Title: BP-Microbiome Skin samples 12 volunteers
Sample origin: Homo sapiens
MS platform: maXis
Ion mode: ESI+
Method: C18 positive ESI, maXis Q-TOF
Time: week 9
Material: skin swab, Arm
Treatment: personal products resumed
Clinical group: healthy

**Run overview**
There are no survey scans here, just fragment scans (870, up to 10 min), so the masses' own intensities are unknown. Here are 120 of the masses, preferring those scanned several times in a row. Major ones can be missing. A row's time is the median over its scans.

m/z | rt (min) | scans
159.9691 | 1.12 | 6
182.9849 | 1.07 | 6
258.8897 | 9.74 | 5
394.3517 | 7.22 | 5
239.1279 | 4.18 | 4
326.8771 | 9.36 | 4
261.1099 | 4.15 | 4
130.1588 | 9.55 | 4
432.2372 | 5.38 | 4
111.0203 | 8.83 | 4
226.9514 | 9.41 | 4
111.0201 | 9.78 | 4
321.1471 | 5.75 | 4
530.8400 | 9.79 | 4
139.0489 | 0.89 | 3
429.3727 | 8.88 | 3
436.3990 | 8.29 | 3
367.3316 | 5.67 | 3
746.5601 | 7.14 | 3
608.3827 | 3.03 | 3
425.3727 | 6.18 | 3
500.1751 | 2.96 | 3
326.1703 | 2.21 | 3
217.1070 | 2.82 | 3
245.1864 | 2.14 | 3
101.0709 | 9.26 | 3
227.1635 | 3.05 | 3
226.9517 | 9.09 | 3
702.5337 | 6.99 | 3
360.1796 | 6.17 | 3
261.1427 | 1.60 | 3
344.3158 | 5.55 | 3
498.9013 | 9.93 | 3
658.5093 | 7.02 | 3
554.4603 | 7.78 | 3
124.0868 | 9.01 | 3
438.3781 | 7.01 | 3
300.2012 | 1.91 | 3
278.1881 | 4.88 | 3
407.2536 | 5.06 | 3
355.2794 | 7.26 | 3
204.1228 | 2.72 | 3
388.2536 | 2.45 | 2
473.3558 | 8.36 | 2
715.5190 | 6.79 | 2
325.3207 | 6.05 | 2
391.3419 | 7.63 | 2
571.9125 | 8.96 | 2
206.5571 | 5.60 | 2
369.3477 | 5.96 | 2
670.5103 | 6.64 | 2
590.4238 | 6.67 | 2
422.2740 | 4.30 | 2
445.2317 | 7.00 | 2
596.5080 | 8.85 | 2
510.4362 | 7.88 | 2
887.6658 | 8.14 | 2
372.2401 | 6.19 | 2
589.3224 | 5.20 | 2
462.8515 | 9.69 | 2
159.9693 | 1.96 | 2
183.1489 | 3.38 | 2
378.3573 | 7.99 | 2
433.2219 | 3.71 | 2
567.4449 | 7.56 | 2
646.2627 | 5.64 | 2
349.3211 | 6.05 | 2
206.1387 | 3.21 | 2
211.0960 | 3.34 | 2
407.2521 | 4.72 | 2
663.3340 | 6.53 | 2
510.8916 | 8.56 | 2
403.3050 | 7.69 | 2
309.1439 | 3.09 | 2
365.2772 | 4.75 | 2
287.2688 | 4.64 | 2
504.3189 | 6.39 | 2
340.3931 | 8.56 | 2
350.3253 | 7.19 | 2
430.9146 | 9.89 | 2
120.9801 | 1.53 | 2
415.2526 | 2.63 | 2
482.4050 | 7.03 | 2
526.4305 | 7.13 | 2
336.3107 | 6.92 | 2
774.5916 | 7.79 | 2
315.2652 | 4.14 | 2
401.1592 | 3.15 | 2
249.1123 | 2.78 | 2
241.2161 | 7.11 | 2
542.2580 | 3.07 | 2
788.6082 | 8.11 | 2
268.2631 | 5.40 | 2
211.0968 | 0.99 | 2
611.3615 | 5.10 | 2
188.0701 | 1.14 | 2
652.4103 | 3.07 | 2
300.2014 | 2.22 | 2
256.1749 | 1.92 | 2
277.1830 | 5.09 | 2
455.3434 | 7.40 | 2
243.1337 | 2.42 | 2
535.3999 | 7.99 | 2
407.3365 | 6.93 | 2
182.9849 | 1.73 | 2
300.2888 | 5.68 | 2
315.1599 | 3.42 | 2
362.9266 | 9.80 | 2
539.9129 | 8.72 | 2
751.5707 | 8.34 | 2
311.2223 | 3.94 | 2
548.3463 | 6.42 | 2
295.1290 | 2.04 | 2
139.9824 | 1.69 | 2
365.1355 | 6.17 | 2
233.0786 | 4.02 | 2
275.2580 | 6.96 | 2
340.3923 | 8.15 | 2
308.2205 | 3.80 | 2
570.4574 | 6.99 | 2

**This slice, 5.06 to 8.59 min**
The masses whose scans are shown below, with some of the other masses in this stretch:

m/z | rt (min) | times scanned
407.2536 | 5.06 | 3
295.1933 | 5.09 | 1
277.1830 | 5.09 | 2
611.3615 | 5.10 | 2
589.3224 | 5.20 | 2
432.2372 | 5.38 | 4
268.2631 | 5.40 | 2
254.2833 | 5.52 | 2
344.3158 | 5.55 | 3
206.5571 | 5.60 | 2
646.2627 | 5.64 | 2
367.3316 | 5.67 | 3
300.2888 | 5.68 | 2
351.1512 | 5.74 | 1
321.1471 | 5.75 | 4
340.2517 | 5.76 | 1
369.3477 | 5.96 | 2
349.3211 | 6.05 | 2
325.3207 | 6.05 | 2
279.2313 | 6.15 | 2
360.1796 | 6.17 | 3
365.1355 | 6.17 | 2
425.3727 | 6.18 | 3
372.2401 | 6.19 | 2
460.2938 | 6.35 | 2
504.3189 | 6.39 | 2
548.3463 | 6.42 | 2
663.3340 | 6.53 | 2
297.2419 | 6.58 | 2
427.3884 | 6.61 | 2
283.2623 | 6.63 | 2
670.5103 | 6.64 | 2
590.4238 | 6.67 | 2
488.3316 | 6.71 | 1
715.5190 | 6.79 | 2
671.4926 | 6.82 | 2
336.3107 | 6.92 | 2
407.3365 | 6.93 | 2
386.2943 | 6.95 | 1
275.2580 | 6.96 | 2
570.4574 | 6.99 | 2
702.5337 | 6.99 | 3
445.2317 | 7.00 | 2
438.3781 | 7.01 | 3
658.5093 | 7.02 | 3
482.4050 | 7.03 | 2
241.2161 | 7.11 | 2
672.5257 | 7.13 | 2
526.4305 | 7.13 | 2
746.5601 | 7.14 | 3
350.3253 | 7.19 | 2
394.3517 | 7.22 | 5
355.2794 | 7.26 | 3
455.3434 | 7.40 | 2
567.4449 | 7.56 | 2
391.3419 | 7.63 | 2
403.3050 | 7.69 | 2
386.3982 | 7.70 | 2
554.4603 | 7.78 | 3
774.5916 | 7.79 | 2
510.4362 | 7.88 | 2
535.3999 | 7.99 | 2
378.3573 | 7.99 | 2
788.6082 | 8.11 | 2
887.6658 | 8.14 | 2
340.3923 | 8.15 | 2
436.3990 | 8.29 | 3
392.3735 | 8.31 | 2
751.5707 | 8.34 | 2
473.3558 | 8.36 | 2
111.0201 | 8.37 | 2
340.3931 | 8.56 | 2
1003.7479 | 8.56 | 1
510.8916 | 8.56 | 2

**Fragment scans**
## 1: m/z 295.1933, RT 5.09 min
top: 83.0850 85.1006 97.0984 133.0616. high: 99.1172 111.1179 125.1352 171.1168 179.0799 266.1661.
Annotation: Small ions: 111.1179 C8H15+, 99.1172 C7H15+, 85.1006 C6H13+, 83.0850 C6H11+. Formula: undetermined. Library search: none.

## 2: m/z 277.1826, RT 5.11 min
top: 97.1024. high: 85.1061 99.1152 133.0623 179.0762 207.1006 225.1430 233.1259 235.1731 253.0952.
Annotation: Neutral losses: C2H2O to 235.1731. Small ions: 97.1024 C7H13+. Formula: undetermined. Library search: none.

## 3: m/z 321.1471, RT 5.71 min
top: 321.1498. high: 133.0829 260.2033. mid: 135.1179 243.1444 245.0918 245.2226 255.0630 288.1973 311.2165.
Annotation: Small ions: 135.1179 C10H15+. Formula: undetermined. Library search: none.

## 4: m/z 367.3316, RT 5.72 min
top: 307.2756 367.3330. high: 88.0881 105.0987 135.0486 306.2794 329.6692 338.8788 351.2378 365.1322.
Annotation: Small ions: 88.0881 C3H10N3+. Formula: undetermined. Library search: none.

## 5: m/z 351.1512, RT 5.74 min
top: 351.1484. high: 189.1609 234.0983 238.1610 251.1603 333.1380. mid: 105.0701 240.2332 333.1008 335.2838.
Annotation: Neutral losses: H2O to 333.1380. Small ions: 105.0701 C8H9+. Formula candidates: C12H23N4O8+, score 0.38. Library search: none.

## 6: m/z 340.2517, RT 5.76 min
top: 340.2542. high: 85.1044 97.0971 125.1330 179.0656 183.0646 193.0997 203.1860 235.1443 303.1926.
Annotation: Small ions: 125.1330 C9H17+. Formula: undetermined. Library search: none.

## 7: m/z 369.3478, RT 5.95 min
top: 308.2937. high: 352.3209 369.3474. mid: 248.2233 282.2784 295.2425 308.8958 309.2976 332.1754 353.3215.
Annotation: Tentative composition C22H45N2O2+. Confidence 0.88.
Annotated peaks:
m/z 282.2784 C18H36NO+
m/z 308.2937 C20H38NO+
m/z 352.3209 C22H42NO2+
m/z 369.3474 C22H45N2O2+ precursor

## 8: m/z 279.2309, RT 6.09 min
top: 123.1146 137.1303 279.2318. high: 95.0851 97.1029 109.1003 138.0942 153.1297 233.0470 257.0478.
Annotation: Tentative composition C18H31O2+. Some main peaks are unassigned, so the spectrum may be mixed.

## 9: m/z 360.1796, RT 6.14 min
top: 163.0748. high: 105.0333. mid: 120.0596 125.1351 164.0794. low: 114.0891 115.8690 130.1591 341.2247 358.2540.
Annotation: The ion is C20H26NO5+. A better scan would help confirm this. Confidence 0.91.
Annotated peaks:
m/z 105.0333 C7H5O+
m/z 130.1591 C8H20N+
m/z 163.0748 C10H11O2+

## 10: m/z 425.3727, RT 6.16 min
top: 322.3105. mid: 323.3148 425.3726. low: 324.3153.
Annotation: [M+H]+ of C25H48N2O3; a weak lead is CCCCCCCCC=CCCCCCCCC(=O)NCCC[N+](C)(C)CC(=O)[O-] or something close to it. Confidence 0.69.
Annotated peaks:
m/z 322.3105 C21H40NO+
m/z 425.3726 C25H49N2O3+ precursor

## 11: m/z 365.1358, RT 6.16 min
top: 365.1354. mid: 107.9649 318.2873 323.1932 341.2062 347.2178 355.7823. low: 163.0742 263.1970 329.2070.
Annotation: Tentative composition C20H22NaO5+. This ion alone may not settle the call.

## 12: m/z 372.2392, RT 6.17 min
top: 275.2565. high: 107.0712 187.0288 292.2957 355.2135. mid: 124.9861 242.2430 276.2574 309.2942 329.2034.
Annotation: The ion is C16H38NO6S+. A better scan would help confirm this.

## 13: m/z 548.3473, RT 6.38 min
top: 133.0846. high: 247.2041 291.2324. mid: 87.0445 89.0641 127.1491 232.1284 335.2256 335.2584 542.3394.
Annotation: Tentative composition C24H54NO10S+. A better scan would help confirm this.

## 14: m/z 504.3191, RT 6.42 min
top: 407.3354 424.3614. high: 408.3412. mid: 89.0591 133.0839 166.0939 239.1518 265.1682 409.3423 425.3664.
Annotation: Tentative composition C22H50NO9S+. A better scan would help confirm this.

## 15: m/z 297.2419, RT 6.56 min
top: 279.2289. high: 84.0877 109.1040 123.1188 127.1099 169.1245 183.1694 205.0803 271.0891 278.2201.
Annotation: Tentative composition C18H33O3+. Some main peaks are unassigned, so the spectrum may be mixed.

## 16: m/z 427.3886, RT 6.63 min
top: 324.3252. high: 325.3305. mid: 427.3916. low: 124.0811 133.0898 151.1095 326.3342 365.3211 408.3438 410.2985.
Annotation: [M+H]+ of C25H50N2O3; a weak lead is carboxymethyl-dimethyl-[3-(octadecanoylamino)propyl]azanium, CCCCCCCCCCCCCCCCCC(=O)NCCC[N+](C)(C)CC(=O)[O-] or something close to it. A better scan would help confirm this. Confidence 0.55.
Annotated peaks:
m/z 324.3252 C21H42NO+
m/z 427.3916 C25H51N2O3+ precursor

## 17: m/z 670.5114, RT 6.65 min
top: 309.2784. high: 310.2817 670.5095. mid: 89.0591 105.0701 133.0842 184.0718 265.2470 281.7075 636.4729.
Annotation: Tentative composition C34H72NO11+. This ion alone may not settle the call.

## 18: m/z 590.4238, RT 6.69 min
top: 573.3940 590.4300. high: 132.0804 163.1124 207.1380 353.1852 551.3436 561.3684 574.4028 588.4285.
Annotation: Tentative composition C31H60NO9+. A better scan would help confirm this. Some main peaks are unassigned, so the spectrum may be mixed.

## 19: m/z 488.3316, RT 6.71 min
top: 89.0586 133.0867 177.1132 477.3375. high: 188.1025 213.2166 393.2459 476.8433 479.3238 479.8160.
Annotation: Small ions: 89.0586 C4H9O2+. Commonly read as 89.0586 (polyethylene glycol unit), though other structures fit. Formula: undetermined. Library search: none.

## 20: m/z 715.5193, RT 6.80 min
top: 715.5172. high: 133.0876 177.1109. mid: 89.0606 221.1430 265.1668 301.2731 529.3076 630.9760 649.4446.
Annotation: Tentative composition C36H75O13+. A better scan would help confirm this. Some main peaks are unassigned, so the spectrum may be mixed.

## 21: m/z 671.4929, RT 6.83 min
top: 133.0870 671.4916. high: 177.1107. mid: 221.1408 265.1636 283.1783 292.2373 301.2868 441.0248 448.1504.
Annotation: Tentative composition C34H71O12+. A better scan would help confirm this.

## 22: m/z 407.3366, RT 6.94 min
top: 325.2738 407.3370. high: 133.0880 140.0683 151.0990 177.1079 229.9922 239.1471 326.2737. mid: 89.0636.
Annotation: [M+H]+ of C22H46O6; a weak lead is Laureth-5, CCCCCCCCCCCCOCCOCCOCCOCCOCCO or something close to it. Some main peaks are unassigned, so the spectrum may be mixed.

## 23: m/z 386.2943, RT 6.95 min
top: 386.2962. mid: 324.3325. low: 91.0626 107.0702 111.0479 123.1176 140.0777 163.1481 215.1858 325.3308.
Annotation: Small ions: 163.1481 C12H19+, 123.1176 C9H15+, 107.0702 C4H11O3+. Formula: undetermined. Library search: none.

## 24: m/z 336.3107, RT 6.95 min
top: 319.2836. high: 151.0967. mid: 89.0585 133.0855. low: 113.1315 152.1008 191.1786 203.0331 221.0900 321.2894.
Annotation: Likely Triethylene Glycol Monododecyl Ether, CCCCCCCCCCCCOCCOCCOCCO or a close isomer (C18H38O4, [M+NH4]+). Confidence 0.74. Class: Organooxygen compounds.
Annotated peaks:
m/z 113.1315 C8H17+
m/z 151.0967 C6H15O4+
m/z 319.2836 C18H39O4+

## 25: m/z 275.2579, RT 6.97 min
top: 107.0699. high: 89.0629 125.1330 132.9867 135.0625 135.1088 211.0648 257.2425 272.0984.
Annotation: [M+H]+ of C16H34O3; a weak lead is 2-(2-dodecoxyethoxy)ethanol, CCCCCCCCCCCCOCCOCCO or something close to it. Some main peaks are unassigned, so the spectrum may be mixed.

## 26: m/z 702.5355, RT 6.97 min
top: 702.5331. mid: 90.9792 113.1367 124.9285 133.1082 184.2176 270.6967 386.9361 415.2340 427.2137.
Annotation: Tentative composition C35H76NO12+. A better scan would help confirm this. Some main peaks are unassigned, so the spectrum may be mixed.

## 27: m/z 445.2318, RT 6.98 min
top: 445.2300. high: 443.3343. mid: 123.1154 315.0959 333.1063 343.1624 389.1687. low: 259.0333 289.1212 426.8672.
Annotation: Tentative composition C20H39NaO7P+. This ion alone may not settle the call.

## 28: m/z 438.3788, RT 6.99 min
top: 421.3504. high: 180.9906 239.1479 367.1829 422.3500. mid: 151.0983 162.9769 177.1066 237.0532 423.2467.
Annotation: The ion is C23H52NO6+. A better scan would help confirm this. Some main peaks are unassigned, so the spectrum may be mixed.

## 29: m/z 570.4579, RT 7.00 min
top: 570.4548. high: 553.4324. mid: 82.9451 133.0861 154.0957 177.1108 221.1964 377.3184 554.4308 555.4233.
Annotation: Tentative composition C29H64NO9+. A better scan would help confirm this.

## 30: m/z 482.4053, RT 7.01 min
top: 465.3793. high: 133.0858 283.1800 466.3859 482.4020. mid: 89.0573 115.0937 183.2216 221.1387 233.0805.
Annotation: The ion is C25H56NO7+. A better scan would help confirm this. Some main peaks are unassigned, so the spectrum may be mixed.

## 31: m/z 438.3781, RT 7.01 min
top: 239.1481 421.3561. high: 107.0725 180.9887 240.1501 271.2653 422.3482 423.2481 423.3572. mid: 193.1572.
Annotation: The ion is C23H52NO6+. A better scan would help confirm this.

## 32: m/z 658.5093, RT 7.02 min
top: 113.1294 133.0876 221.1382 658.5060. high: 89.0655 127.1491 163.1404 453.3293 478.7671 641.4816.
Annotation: Tentative composition C33H72NO11+. A better scan would help confirm this.

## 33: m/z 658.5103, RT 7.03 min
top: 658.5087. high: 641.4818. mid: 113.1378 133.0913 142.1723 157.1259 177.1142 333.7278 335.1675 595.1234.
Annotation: Tentative composition C33H72NO11+. A better scan would help confirm this.

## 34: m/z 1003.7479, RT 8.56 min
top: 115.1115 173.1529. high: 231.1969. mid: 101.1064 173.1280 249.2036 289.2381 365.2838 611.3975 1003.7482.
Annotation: Small ions: 101.1064 C5H13N2+. Formula: undetermined. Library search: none.

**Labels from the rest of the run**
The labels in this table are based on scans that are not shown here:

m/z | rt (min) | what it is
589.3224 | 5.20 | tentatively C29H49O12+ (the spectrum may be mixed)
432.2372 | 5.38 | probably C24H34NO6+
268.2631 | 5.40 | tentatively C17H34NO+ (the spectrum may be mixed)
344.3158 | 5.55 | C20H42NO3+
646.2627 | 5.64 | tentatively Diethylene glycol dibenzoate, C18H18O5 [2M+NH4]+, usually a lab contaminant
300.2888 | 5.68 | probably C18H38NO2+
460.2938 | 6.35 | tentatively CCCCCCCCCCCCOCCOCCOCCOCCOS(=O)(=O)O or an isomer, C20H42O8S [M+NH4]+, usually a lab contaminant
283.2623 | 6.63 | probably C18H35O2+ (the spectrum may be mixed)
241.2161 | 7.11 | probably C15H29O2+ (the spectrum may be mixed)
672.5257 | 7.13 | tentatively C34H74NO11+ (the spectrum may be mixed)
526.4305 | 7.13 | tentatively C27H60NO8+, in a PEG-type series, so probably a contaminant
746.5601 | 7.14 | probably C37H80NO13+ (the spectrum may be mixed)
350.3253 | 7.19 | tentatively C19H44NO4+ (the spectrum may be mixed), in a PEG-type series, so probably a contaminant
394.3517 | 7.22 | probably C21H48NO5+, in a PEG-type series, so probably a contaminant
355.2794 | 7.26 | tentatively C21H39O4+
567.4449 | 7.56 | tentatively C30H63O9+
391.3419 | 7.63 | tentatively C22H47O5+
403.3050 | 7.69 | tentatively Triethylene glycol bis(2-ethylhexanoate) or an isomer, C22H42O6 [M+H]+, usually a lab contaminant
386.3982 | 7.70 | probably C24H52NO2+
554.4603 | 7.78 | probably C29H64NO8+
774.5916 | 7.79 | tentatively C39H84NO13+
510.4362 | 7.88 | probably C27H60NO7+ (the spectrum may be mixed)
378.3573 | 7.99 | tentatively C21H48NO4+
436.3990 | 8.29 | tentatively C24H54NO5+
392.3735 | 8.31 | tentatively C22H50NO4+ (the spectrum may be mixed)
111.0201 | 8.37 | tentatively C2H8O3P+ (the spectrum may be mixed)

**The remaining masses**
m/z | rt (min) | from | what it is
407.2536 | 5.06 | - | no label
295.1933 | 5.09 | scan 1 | no label
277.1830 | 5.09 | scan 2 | no label
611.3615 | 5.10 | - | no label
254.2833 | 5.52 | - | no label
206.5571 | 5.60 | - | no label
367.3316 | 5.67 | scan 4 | no label
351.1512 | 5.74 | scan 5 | no label
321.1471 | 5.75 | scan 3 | no label
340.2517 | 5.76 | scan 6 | no label
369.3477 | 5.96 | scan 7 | tentatively C22H45N2O2+
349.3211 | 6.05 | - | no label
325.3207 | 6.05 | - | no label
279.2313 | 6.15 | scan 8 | tentatively C18H31O2+ (the spectrum may be mixed)
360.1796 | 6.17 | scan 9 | probably C20H26NO5+
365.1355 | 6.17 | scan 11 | tentatively C20H22NaO5+
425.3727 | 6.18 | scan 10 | tentatively CCCCCCCCC=CCCCCCCCC(=O)NCCC[N+](C)(C)CC(=O)[O-] or an isomer, C25H48N2O3 [M+H]+, usually a lab contaminant
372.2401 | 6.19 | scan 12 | probably C16H38NO6S+, in a PEG-type series, so probably a contaminant
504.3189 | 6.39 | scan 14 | tentatively C22H50NO9S+, in a PEG-type series, so probably a contaminant
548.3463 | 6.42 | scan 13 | tentatively C24H54NO10S+, in a PEG-type series, so probably a contaminant
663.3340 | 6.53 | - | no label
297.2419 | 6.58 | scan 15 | tentatively C18H33O3+ (the spectrum may be mixed)
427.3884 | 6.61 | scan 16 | tentatively carboxymethyl-dimethyl-[3-(octadecanoylamino)propyl]azanium or an isomer, C25H50N2O3 [M+H]+, usually a lab contaminant
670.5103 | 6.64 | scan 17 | tentatively C34H72NO11+
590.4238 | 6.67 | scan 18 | tentatively C31H60NO9+ (the spectrum may be mixed)
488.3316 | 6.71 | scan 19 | no label
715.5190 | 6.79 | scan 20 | tentatively C36H75O13+ (the spectrum may be mixed), in a PEG-type series, so probably a contaminant
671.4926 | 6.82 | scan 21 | tentatively C34H71O12+, in a PEG-type series, so probably a contaminant
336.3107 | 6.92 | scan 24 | likely Triethylene Glycol Monododecyl Ether or an isomer, C18H38O4 [M+NH4]+, usually a lab contaminant
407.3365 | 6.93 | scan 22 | tentatively Laureth-5 or an isomer, C22H46O6 [M+H]+ (the spectrum may be mixed), usually a lab contaminant
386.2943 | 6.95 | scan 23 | no label
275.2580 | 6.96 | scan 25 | tentatively 2-(2-dodecoxyethoxy)ethanol or an isomer, C16H34O3 [M+H]+ (the spectrum may be mixed), usually a lab contaminant
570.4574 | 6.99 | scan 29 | tentatively C29H64NO9+, in a PEG-type series, so probably a contaminant
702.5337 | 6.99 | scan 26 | tentatively C35H76NO12+ (the spectrum may be mixed)
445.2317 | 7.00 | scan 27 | tentatively C20H39NaO7P+
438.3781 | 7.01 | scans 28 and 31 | probably C23H52NO6+ (the spectrum may be mixed), in a PEG-type series, so probably a contaminant
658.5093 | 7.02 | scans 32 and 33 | tentatively C33H72NO11+
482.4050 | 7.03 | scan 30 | probably C25H56NO7+ (the spectrum may be mixed), in a PEG-type series, so probably a contaminant
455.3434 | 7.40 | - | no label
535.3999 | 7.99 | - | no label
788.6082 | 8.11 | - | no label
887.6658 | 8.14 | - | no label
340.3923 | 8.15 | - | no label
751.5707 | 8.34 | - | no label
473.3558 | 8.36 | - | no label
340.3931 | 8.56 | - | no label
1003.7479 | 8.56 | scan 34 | no label
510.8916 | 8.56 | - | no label